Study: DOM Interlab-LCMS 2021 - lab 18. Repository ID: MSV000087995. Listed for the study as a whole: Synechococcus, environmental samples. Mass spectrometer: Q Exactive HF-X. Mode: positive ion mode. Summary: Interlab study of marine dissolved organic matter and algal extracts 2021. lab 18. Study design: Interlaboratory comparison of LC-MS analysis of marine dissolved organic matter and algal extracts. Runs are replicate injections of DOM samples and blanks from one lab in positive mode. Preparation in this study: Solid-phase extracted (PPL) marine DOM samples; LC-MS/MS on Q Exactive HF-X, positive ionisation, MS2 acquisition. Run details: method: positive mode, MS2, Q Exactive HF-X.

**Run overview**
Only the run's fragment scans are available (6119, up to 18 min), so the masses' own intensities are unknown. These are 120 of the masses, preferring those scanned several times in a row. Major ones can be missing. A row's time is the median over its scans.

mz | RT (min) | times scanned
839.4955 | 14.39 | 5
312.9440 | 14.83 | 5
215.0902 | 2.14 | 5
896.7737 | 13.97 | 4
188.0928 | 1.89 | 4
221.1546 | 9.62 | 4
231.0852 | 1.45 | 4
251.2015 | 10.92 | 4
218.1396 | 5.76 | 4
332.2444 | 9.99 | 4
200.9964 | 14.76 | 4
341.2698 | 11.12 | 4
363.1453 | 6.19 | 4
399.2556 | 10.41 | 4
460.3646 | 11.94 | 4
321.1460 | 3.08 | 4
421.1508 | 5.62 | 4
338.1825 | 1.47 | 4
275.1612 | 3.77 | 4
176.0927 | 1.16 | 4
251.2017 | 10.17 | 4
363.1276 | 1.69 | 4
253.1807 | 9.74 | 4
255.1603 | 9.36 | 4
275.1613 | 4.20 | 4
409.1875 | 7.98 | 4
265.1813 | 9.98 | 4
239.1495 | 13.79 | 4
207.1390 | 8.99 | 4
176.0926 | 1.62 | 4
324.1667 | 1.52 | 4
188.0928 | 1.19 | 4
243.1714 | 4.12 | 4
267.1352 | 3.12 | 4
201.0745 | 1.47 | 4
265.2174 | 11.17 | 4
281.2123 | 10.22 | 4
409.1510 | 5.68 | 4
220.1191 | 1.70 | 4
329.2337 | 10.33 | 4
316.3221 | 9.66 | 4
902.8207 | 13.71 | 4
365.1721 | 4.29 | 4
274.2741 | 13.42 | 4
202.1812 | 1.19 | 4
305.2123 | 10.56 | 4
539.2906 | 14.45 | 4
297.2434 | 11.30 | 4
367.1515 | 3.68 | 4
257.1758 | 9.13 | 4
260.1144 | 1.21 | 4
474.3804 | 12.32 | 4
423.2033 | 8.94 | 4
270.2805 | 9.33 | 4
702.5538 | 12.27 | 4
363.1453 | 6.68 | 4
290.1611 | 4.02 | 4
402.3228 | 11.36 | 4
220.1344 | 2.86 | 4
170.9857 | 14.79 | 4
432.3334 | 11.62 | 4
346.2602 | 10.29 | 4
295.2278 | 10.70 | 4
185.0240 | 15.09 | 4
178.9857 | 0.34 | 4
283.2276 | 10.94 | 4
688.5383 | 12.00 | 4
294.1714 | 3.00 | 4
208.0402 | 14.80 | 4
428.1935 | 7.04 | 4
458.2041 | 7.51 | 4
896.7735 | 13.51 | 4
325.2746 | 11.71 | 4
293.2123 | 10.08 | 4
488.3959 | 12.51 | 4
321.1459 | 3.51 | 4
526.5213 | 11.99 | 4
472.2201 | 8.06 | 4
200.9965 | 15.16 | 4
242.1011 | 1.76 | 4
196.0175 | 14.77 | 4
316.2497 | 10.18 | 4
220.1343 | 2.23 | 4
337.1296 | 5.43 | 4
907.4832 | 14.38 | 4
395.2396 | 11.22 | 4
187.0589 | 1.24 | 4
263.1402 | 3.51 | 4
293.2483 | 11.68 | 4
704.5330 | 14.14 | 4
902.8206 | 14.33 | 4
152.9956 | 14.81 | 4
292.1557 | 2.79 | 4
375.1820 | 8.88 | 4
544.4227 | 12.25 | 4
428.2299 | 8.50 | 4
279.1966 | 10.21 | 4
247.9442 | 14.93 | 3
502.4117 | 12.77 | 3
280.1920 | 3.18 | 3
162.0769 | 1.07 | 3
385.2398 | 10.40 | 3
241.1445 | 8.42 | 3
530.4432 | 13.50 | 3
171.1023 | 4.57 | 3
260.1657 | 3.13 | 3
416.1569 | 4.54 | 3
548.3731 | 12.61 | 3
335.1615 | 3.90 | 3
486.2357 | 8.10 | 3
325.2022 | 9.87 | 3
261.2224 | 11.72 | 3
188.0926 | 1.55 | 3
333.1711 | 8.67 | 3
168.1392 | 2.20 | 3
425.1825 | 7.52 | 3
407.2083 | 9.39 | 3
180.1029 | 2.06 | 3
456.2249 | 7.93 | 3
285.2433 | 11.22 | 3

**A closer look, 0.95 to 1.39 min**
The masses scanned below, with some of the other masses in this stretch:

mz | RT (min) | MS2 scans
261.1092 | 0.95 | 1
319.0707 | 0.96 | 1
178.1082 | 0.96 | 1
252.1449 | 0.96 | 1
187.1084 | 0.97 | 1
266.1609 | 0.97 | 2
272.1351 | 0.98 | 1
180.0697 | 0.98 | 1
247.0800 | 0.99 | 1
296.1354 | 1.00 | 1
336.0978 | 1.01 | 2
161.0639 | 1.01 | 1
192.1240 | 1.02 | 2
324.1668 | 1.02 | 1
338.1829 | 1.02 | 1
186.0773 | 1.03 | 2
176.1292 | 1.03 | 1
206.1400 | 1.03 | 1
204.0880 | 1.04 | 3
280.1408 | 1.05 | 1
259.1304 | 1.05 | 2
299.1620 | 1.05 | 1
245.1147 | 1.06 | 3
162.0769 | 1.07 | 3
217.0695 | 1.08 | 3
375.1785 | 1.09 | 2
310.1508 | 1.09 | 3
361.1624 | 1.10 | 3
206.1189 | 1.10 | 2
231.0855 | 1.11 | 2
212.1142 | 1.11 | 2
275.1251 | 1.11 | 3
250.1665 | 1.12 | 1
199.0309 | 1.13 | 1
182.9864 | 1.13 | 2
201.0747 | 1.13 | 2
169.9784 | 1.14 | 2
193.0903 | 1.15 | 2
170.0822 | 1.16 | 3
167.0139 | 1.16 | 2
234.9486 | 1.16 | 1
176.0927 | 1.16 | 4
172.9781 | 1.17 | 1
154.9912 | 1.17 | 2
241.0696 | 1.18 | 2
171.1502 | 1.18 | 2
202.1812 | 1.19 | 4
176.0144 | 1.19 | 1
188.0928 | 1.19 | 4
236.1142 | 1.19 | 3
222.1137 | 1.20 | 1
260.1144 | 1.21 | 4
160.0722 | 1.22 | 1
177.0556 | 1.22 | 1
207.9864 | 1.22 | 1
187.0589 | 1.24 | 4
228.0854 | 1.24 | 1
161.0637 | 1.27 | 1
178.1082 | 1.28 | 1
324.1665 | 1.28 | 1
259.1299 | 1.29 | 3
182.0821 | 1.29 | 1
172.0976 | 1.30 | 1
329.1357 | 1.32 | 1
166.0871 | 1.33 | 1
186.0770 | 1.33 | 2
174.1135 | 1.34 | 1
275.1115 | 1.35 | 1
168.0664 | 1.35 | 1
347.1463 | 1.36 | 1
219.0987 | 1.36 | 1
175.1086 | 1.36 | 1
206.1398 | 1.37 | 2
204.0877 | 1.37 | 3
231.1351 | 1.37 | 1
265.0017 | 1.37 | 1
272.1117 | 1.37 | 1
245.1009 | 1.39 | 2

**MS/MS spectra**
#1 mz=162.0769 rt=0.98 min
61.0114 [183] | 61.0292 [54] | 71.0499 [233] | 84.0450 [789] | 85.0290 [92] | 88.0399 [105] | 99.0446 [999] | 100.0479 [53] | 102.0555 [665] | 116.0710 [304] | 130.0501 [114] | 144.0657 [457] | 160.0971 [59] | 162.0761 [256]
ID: Composition C6H12NO4+; not identified further.
Annotated peaks:
  61.0292: C2H5O2+
  71.0499: C4H7O+ loss of C2H5NO3
  84.0450: C4H6NO+ loss of C2H6O3
  85.0290: C4H5O2+ loss of C2H7NO2
  88.0399: C3H6NO2+ loss of C3H6O2
  99.0446: C5H7O2+ loss of CH5NO2
  102.0555: C4H8NO2+ loss of C2H4O2
  116.0710: C5H10NO2+ loss of CH2O2
  130.0501: C5H8NO3+ loss of CH4O
  144.0657: C6H10NO3+ loss of H2O
  162.0761: precursor

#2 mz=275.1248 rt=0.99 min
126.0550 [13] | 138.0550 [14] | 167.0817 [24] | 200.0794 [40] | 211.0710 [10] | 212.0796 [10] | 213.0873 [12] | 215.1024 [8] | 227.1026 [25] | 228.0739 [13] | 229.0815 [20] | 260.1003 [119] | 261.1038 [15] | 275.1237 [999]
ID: Ion C11H19N2O6+, likely [M+H]+ of C11H18N2O6; structure open.
Annotated peaks:
  126.0550: C6H8NO2+
  138.0550: C7H8NO2+
  167.0817: C8H11N2O2+
  200.0794: C8H12N2O4+•
  211.0710: C9H11N2O4+
  213.0873: C9H13N2O4+ loss of C2H6O2
  215.1024: C9H15N2O4+ loss of C2H4O2
  227.1026: C10H15N2O4+ loss of CH4O2
  228.0739: C9H12N2O5+•
  229.0815: C9H13N2O5+ loss of C2H6O
  260.1003: C10H16N2O6+•
  275.1237: precursor

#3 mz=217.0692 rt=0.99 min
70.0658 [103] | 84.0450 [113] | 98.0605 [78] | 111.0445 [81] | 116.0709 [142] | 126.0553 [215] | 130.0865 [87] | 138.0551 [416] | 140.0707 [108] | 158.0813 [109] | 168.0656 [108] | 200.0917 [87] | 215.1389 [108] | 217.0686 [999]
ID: Small ions: 111.0445 C6H7O2+, 98.0605 C5H8NO+, 84.0450 C4H6NO+, 70.0658 C4H8N+. Possible markers: 84.0450 (glutamate or glutamine fragment), 70.0658 (proline immonium).

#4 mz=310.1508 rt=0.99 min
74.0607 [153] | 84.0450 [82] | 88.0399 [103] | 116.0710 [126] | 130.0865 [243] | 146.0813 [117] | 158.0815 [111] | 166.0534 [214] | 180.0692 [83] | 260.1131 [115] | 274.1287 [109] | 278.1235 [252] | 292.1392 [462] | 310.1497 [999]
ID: Ion C12H24NO8+, likely [M+H]+ of C12H23NO8; structure open.
Annotated peaks:
  74.0607: C3H8NO+
  84.0450: C4H6NO+
  88.0399: C3H6NO2+
  116.0710: C5H10NO2+
  130.0865: C6H12NO2+
  146.0813: C6H12NO3+
  158.0815: C7H12NO3+
  260.1131: C11H18NO6+
  274.1287: C12H20NO6+ loss of 2 H2O
  278.1235: C11H20NO7+ loss of CH4O
  292.1392: C12H22NO7+ loss of H2O
  310.1497: precursor

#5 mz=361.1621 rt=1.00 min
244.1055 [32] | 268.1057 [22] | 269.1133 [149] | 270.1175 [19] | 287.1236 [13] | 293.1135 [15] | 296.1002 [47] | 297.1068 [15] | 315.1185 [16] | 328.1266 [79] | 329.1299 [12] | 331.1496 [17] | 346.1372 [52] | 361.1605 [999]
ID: Ion C15H25N2O8+, likely [M+H]+ of C15H24N2O8; structure open.
Annotated peaks:
  244.1055: C10H16N2O5+•
  268.1057: C12H16N2O5+•
  269.1133: C12H17N2O5+ loss of C3H8O3
  287.1236: C12H19N2O6+ loss of C3H6O2
  293.1135: C14H17N2O5+
  296.1002: C13H16N2O6+•
  315.1185: C13H19N2O7+ loss of C2H6O
  328.1266: C14H20N2O7+•
  331.1496: C14H23N2O7+ loss of CH2O
  346.1372: C14H22N2O8+•
  361.1605: precursor

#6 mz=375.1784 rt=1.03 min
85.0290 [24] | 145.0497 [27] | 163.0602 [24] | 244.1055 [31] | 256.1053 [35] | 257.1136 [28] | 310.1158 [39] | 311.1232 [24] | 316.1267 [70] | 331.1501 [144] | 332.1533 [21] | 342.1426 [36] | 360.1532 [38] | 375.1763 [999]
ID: Ion C16H27N2O8+, likely [M+H]+ of C16H26N2O8; structure open.
Annotated peaks:
  85.0290: C4H5O2+
  145.0497: C6H9O4+
  163.0602: C6H11O5+
  244.1055: C10H16N2O5+•
  256.1053: C11H16N2O5+•
  257.1136: C11H17N2O5+
  310.1158: C14H18N2O6+•
  311.1232: C14H19N2O6+
  316.1267: C13H20N2O7+•
  331.1501: C14H23N2O7+ loss of C2H4O
  342.1426: C15H22N2O7+•
  360.1532: C15H24N2O8+•
  375.1763: precursor

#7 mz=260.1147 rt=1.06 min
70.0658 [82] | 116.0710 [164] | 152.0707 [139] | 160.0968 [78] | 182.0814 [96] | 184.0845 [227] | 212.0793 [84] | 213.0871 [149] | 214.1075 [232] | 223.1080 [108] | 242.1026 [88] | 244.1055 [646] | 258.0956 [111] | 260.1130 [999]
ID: Tentative composition C11H18NO6+.

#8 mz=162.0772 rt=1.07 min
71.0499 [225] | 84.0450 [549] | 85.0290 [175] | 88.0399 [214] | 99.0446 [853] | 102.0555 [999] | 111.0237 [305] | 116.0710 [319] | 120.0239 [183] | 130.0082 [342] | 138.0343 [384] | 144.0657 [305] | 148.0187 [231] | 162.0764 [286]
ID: Ion C6H12NO4+, likely [M+H]+ of C6H11NO4; structure open.
Annotated peaks:
  71.0499: C4H7O+ loss of C2H5NO3
  84.0450: C4H6NO+ loss of C2H6O3
  85.0290: C4H5O2+ loss of C2H7NO2
  88.0399: C3H6NO2+ loss of C3H6O2
  99.0446: C5H7O2+ loss of CH5NO2
  102.0555: C4H8NO2+ loss of C2H4O2
  116.0710: C5H10NO2+ loss of CH2O2
  144.0657: C6H10NO3+ loss of H2O
  162.0764: precursor

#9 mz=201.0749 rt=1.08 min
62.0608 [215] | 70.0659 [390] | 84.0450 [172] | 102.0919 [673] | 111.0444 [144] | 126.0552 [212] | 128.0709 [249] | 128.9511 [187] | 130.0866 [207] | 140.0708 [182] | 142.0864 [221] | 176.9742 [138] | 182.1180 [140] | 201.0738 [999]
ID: Small ions: 111.0444 C6H7O2+, 84.0450 C4H6NO+, 70.0659 C4H8N+, 62.0608 C2H8NO+. Possible markers: 84.0450 (glutamate or glutamine fragment), 70.0659 (proline immonium).

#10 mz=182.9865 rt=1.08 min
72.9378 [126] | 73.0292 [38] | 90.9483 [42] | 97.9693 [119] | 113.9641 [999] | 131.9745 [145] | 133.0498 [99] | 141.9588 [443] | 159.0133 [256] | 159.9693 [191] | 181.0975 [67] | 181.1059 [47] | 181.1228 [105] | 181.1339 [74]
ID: Likely inorganic or metal-containing ion.

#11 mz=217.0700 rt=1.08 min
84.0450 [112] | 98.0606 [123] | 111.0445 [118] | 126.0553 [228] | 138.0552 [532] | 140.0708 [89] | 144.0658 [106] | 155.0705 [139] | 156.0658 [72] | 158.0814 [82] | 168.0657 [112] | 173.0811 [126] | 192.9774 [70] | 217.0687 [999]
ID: Tentative composition C7H14NaO6+. The call may need more than this one scan.

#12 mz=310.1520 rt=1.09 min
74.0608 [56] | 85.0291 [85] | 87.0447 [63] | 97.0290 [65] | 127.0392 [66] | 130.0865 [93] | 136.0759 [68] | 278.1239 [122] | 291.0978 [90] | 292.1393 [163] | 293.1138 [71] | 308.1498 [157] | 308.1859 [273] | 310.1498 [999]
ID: Ion C12H24NO8+, likely [M+H]+ of C12H23NO8; structure open. A better scan would help confirm this.
Annotated peaks:
  74.0608: C3H8NO+
  85.0291: C4H5O2+
  87.0447: C4H7O2+
  97.0290: C5H5O2+
  127.0392: C6H7O3+
  130.0865: C6H12NO2+
  136.0759: C8H10NO+
  278.1239: C11H20NO7+ loss of CH4O
  292.1393: C12H22NO7+ loss of H2O
  310.1498: precursor

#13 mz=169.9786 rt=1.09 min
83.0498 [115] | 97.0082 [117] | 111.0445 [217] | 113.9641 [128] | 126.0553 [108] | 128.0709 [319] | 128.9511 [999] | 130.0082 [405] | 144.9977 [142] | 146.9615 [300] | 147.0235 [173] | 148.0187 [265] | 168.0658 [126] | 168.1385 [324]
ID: Likely iron adduct ion: FeC4H6N2O2+. A better scan would help confirm this.

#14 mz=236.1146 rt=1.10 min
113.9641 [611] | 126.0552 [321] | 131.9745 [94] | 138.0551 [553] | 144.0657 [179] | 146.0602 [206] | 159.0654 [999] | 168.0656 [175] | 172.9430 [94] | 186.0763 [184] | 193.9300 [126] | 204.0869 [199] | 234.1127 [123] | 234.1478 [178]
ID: Tentative composition C9H18NO6+.
Annotated peaks:
  126.0552: C6H8NO2+
  138.0551: C7H8NO2+
  144.0657: C6H10NO3+ loss of C3H8O3
  146.0602: C9H8NO+
  159.0654: C7H11O4+ loss of C2H7NO2
  168.0656: C8H10NO3+
  186.0763: C8H12NO4+
  204.0869: C8H14NO5+ loss of CH4O

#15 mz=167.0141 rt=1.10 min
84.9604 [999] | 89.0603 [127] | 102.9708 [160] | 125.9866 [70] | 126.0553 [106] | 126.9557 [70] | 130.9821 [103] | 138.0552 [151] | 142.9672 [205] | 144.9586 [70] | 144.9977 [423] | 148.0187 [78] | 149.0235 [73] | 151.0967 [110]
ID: Likely inorganic or metal-containing ion.

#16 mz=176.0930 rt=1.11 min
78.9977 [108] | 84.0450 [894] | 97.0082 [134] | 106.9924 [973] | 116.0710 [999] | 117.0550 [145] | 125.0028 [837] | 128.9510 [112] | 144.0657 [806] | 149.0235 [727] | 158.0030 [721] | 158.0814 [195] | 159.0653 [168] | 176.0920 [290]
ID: Ion C7H14NO4+, likely [M+H]+ of C7H13NO4; structure open.

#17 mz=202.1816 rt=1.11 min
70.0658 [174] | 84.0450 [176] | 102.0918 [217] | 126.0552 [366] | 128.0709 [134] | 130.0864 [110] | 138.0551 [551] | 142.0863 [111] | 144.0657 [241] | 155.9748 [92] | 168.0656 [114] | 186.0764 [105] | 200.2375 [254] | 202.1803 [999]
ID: Composition C11H24NO2+; not identified further. A better scan would help confirm this.

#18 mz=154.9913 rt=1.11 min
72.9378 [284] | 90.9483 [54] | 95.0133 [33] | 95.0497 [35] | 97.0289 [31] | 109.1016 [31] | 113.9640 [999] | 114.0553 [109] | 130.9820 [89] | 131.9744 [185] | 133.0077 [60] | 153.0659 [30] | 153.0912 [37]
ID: Likely inorganic or metal-containing ion.

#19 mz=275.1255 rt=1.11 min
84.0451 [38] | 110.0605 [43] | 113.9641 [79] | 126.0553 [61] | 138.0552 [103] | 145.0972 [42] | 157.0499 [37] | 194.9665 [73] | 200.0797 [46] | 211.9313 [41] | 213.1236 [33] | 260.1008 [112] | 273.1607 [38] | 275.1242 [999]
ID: Tentative composition C11H19N2O6+. A better scan would help confirm this.
Annotated peaks:
  84.0451: C4H6NO+
  110.0605: C6H8NO+
  126.0553: C6H8NO2+
  138.0552: C7H8NO2+
  145.0972: C6H13N2O2+
  157.0499: C7H9O4+
  200.0797: C8H12N2O4+•
  213.1236: C10H17N2O3+ loss of CH2O3
  260.1008: C10H16N2O6+•
  275.1242: precursor

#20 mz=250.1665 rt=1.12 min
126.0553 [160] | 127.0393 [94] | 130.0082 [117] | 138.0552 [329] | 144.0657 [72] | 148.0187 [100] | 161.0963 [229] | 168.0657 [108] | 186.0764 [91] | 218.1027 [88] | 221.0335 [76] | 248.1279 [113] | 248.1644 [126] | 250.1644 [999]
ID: Unassigned.

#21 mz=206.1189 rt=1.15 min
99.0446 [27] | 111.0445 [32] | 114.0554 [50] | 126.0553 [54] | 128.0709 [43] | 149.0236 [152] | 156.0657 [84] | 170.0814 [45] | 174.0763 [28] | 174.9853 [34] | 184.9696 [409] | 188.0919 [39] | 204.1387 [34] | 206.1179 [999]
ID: Tentative composition C12H16NO2+. The call may need more than this one scan.

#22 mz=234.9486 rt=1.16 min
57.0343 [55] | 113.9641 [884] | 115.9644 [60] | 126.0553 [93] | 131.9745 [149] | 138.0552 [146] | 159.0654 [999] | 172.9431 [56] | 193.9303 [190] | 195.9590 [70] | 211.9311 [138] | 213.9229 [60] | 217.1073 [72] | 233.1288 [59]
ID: Likely iron adduct ion: FeC9H6NOCl+.

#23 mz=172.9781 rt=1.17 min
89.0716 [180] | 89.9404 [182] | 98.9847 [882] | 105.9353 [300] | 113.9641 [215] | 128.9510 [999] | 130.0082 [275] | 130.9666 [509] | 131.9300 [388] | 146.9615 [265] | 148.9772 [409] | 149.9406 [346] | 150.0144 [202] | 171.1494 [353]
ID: Likely inorganic or metal-containing ion.

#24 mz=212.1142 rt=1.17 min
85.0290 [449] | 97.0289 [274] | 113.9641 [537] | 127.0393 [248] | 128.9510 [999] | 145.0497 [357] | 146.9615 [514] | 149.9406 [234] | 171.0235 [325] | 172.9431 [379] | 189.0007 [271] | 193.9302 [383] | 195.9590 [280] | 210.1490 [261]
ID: Composition C7H18NO6+; not identified further. A better scan would help confirm this. Much of the strong signal is not assigned to this ion.

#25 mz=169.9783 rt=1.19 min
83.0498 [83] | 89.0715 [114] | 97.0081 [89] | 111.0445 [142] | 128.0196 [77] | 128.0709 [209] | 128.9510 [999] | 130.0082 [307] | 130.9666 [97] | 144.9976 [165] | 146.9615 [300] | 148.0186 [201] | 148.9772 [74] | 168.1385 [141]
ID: Likely iron adduct ion: FeC4H6N2O2+. A better scan would help confirm this.

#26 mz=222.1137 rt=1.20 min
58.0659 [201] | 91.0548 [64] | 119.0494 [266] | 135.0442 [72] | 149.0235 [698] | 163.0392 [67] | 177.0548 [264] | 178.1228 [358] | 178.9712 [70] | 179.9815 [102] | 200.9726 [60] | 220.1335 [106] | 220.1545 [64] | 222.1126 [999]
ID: Composition C12H16NO3+; not identified further.
Annotated peaks:
  58.0659: C3H8N+
  91.0548: C7H7+
  119.0494: C8H7O+
  135.0442: C8H7O2+ loss of C4H9NO
  149.0235: C8H5O3+ loss of C4H11N
  163.0392: C9H7O3+ loss of C3H9N
  177.0548: C10H9O3+ loss of C2H7N
  178.1228: C11H16NO+ loss of CO2
  222.1126: precursor
Candidates for C12H16NO3 [M]+, with the chance of each:
  10% C[N+](C)(C)CC(=O)c1ccc(C(=O)O)cc1 (in silico)
  3% [2-(1,3-benzodioxol-5-yl)-2-oxoethyl]-trimethylazanium, C[N+](C)(C)CC(=O)c1ccc2c(c1)OCO2
  87% not listed

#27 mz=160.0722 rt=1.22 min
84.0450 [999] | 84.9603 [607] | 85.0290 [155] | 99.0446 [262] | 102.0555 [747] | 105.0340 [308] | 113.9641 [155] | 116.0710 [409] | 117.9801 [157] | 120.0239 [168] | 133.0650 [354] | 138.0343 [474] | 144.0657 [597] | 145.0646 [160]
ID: Tentative composition C5H10N3O3+. Much of the strong signal is not assigned to this ion.

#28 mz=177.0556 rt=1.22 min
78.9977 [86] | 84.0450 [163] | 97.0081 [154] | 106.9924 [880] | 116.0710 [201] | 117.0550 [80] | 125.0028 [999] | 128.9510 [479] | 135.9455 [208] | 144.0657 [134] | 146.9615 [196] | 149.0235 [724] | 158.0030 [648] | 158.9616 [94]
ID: Tentative composition C10H9O3+. May be an in-source fragment. Much of the strong signal is not assigned to this ion.

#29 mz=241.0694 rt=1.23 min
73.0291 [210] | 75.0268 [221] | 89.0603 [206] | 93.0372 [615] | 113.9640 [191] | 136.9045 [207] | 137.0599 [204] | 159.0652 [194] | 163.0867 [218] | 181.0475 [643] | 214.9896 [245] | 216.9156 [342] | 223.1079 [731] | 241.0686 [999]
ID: Ion C9H14NaO6+, likely [M+Na]+ of C9H14O6; structure open.

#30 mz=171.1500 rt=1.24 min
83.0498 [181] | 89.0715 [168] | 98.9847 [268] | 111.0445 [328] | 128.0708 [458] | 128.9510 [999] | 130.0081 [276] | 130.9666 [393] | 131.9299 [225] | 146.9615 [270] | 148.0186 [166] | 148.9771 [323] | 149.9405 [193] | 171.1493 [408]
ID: Tentative composition C9H19N2O+. A better scan would help confirm this. Much of the strong signal is not assigned to this ion.

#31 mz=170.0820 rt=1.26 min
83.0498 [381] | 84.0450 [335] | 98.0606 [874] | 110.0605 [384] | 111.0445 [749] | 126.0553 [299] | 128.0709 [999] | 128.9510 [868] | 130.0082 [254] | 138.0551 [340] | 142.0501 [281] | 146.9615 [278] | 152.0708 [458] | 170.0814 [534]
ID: Composition C8H12NO3+; not identified further.
Annotated peaks:
  83.0498: C5H7O+ loss of C3H5NO2
  84.0450: C4H6NO+ loss of C4H6O2
  98.0606: C5H8NO+ loss of C3H4O2
  110.0605: C6H8NO+ loss of C2H4O2
  111.0445: C6H7O2+ loss of C2H5NO
  126.0553: C6H8NO2+ loss of C2H4O
  128.0709: C6H10NO2+ loss of C2H2O
  138.0551: C7H8NO2+ loss of CH4O
  142.0501: C6H8NO3+ loss of C2H4
  152.0708: C8H10NO2+ loss of H2O
  170.0814: precursor

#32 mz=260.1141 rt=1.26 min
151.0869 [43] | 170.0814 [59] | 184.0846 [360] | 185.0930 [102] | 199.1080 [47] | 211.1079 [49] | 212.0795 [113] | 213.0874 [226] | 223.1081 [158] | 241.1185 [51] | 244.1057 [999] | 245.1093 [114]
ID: Composition C11H18NO6+; not identified further. A better scan would help confirm this.

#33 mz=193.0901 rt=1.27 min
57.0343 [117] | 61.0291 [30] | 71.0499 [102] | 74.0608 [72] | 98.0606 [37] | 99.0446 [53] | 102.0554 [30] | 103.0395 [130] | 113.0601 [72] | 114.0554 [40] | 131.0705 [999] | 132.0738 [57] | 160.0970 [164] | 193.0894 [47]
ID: Ion C8H17O3S+, likely [M]+ of C8H17O3S; structure open.
Annotated peaks:
  57.0343: C3H5O+
  71.0499: C4H7O+
  99.0446: C5H7O2+
  103.0395: C4H7O3+ loss of C4H10S
  113.0601: C6H9O2+
  131.0705: C6H11O3+ loss of C2H6S
  193.0894: precursor

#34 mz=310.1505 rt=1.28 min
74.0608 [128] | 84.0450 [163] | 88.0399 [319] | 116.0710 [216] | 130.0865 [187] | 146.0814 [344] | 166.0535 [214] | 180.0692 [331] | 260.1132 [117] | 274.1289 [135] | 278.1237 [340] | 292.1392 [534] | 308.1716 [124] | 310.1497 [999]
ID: Tentative composition C12H24NO8+.
Annotated peaks:
  74.0608: C3H8NO+
  84.0450: C4H6NO+
  88.0399: C3H6NO2+
  116.0710: C5H10NO2+
  130.0865: C6H12NO2+
  146.0814: C6H12NO3+
  260.1132: C11H18NO6+
  274.1289: C12H20NO6+ loss of 2 H2O
  278.1237: C11H20NO7+ loss of CH4O
  292.1392: C12H22NO7+ loss of H2O
  310.1497: precursor
Candidates for C12H23NO8 [M+H]+, with the chance of each:
  6% CC1OC(OC2CNC(CO)C(O)C2O)C(O)C(O)C1O
  5% CC1OC(OCC2NCC(O)C(O)C2O)C(O)C(O)C1O
  89% not listed

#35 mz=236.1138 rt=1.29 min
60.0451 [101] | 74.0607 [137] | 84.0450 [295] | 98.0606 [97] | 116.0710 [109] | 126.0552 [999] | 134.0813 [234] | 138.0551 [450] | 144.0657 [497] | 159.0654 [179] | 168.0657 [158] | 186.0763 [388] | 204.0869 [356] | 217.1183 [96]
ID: [M+H]+ of C9H17NO6; probably Methyl 2-acetamido-2-deoxy-glucopyranoside, COC1OC(CO)C(O)C(O)C1NC(C)=O or a near isomer.
Annotated peaks:
  60.0451: C2H6NO+
  74.0607: C3H8NO+
  84.0450: C4H6NO+
  98.0606: C5H8NO+
  116.0710: C5H10NO2+
  126.0552: C6H8NO2+
  134.0813: C5H12NO3+
  138.0551: C7H8NO2+
  144.0657: C6H10NO3+ loss of C3H8O3
  159.0654: C7H11O4+ loss of C2H7NO2
  168.0657: C8H10NO3+
  186.0763: C8H12NO4+
  204.0869: C8H14NO5+ loss of CH4O
Candidates for C9H17NO6 [M+H]+, with the chance of each:
  29% Methyl 2-acetamido-2-deoxy-glucopyranoside, COC1OC(CO)C(O)C(O)C1NC(C)=O
  4% COC1OC(CO)C(O)C(NC(C)=O)C1O
  3% COC1OC(C(O)CO)C(O)C1NC(C)=O
  64% not listed

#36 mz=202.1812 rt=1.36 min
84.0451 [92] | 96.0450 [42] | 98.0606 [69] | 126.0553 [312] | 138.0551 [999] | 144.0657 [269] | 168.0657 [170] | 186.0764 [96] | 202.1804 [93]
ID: Composition C11H24NO2+; not identified further. A better scan would help confirm this. Much of the strong signal is not assigned to this ion.

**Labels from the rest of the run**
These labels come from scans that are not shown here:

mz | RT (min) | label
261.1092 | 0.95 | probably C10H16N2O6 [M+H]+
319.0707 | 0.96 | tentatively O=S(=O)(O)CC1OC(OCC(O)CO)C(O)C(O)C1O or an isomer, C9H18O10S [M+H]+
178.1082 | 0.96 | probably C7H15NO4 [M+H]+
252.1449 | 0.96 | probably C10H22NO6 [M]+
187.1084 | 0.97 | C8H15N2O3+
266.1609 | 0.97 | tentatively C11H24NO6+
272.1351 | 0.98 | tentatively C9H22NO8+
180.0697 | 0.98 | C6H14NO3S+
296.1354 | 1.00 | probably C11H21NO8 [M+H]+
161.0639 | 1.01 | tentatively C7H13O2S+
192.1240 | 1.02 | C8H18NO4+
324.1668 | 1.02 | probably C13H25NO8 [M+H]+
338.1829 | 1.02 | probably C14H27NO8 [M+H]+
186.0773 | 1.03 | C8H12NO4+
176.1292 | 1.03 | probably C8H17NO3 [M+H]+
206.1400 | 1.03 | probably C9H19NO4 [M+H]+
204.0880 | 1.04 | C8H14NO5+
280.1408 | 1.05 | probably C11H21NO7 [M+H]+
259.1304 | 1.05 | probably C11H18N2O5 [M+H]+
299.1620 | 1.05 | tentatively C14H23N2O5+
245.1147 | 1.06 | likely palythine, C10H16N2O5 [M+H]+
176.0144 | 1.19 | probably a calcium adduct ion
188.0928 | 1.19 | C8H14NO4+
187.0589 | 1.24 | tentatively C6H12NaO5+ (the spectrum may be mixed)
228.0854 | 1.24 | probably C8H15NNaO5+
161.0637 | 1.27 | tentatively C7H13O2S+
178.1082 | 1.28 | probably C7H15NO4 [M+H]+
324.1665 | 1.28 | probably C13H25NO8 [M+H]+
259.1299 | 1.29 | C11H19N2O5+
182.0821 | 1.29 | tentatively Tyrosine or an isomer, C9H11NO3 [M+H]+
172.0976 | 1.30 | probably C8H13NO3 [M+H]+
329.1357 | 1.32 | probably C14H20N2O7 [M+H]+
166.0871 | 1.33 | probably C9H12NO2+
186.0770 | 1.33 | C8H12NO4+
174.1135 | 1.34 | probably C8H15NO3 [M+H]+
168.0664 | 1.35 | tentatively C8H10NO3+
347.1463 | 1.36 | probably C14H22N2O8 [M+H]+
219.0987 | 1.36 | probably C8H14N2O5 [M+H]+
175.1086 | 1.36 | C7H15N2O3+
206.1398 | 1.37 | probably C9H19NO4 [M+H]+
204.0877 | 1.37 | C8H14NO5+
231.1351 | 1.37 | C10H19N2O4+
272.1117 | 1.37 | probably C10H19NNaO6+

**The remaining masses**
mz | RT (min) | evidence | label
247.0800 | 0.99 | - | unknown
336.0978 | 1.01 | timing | probably [M+NH4]+ of the molecule that gives 319.0707 (tentatively O=S(=O)(O)CC1OC(OCC(O)CO)C(O)C(O)C1O or an isomer)
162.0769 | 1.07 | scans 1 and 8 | probably C6H11NO4 [M+H]+
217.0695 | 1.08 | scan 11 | tentatively C7H14NaO6+
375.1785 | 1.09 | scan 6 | probably C16H26N2O8 [M+H]+
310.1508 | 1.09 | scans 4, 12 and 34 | probably C12H23NO8 [M+H]+
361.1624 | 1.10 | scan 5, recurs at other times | probably C15H24N2O8 [M+H]+ (perhaps background, or a peak's tail)
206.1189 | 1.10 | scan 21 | tentatively C12H16NO2+
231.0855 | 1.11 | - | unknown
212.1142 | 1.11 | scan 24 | probably C7H18NO6+ (the spectrum may be mixed)
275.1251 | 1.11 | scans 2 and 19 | probably C11H18N2O6 [M+H]+
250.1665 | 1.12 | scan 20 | unknown
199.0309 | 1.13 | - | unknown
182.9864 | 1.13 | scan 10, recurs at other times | probably an inorganic or metal-containing ion (perhaps background, or a peak's tail)
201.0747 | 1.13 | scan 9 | unknown
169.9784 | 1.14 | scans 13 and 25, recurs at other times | probably an iron adduct ion (perhaps background, or a peak's tail)
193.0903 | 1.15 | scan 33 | probably C8H17O3S [M]+
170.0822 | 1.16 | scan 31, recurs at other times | C8H12NO3+ (perhaps background, or a peak's tail)
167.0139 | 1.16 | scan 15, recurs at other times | probably an inorganic or metal-containing ion (perhaps background, or a peak's tail)
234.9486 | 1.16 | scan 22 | probably an iron adduct ion
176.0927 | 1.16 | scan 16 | probably C7H13NO4 [M+H]+
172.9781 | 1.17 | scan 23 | probably an inorganic or metal-containing ion
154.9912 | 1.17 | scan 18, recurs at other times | probably an inorganic or metal-containing ion (perhaps background, or a peak's tail)
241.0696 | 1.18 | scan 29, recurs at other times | probably C9H14O6 [M+Na]+ (perhaps background, or a peak's tail)
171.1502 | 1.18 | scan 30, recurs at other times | tentatively C9H19N2O+ (the spectrum may be mixed) (perhaps background, or a peak's tail)
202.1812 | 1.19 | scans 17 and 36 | probably C11H24NO2+
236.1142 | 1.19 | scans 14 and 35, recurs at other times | likely Methyl 2-acetamido-2-deoxy-glucopyranoside or an isomer, C9H17NO6 [M+H]+ (perhaps background, or a peak's tail)
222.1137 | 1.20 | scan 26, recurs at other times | C12H16NO3+ (perhaps background, or a peak's tail)
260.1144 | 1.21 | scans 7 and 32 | tentatively C11H18NO6+
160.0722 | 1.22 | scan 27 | tentatively C5H10N3O3+ (the spectrum may be mixed)
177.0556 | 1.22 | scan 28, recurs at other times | tentatively C10H9O3+ (the spectrum may be mixed) (perhaps background, or a peak's tail)
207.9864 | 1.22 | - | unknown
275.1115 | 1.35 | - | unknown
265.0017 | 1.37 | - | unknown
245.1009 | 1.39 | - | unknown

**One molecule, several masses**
- At 0.96 min, 2 masses probably come from one molecule, tentatively O=S(=O)(O)CC1OC(OCC(O)CO)C(O)C(O)C1O or an isomer (C9H18O10S): 319.0707 [M+H]+ and 336.0978 [M+NH4]+.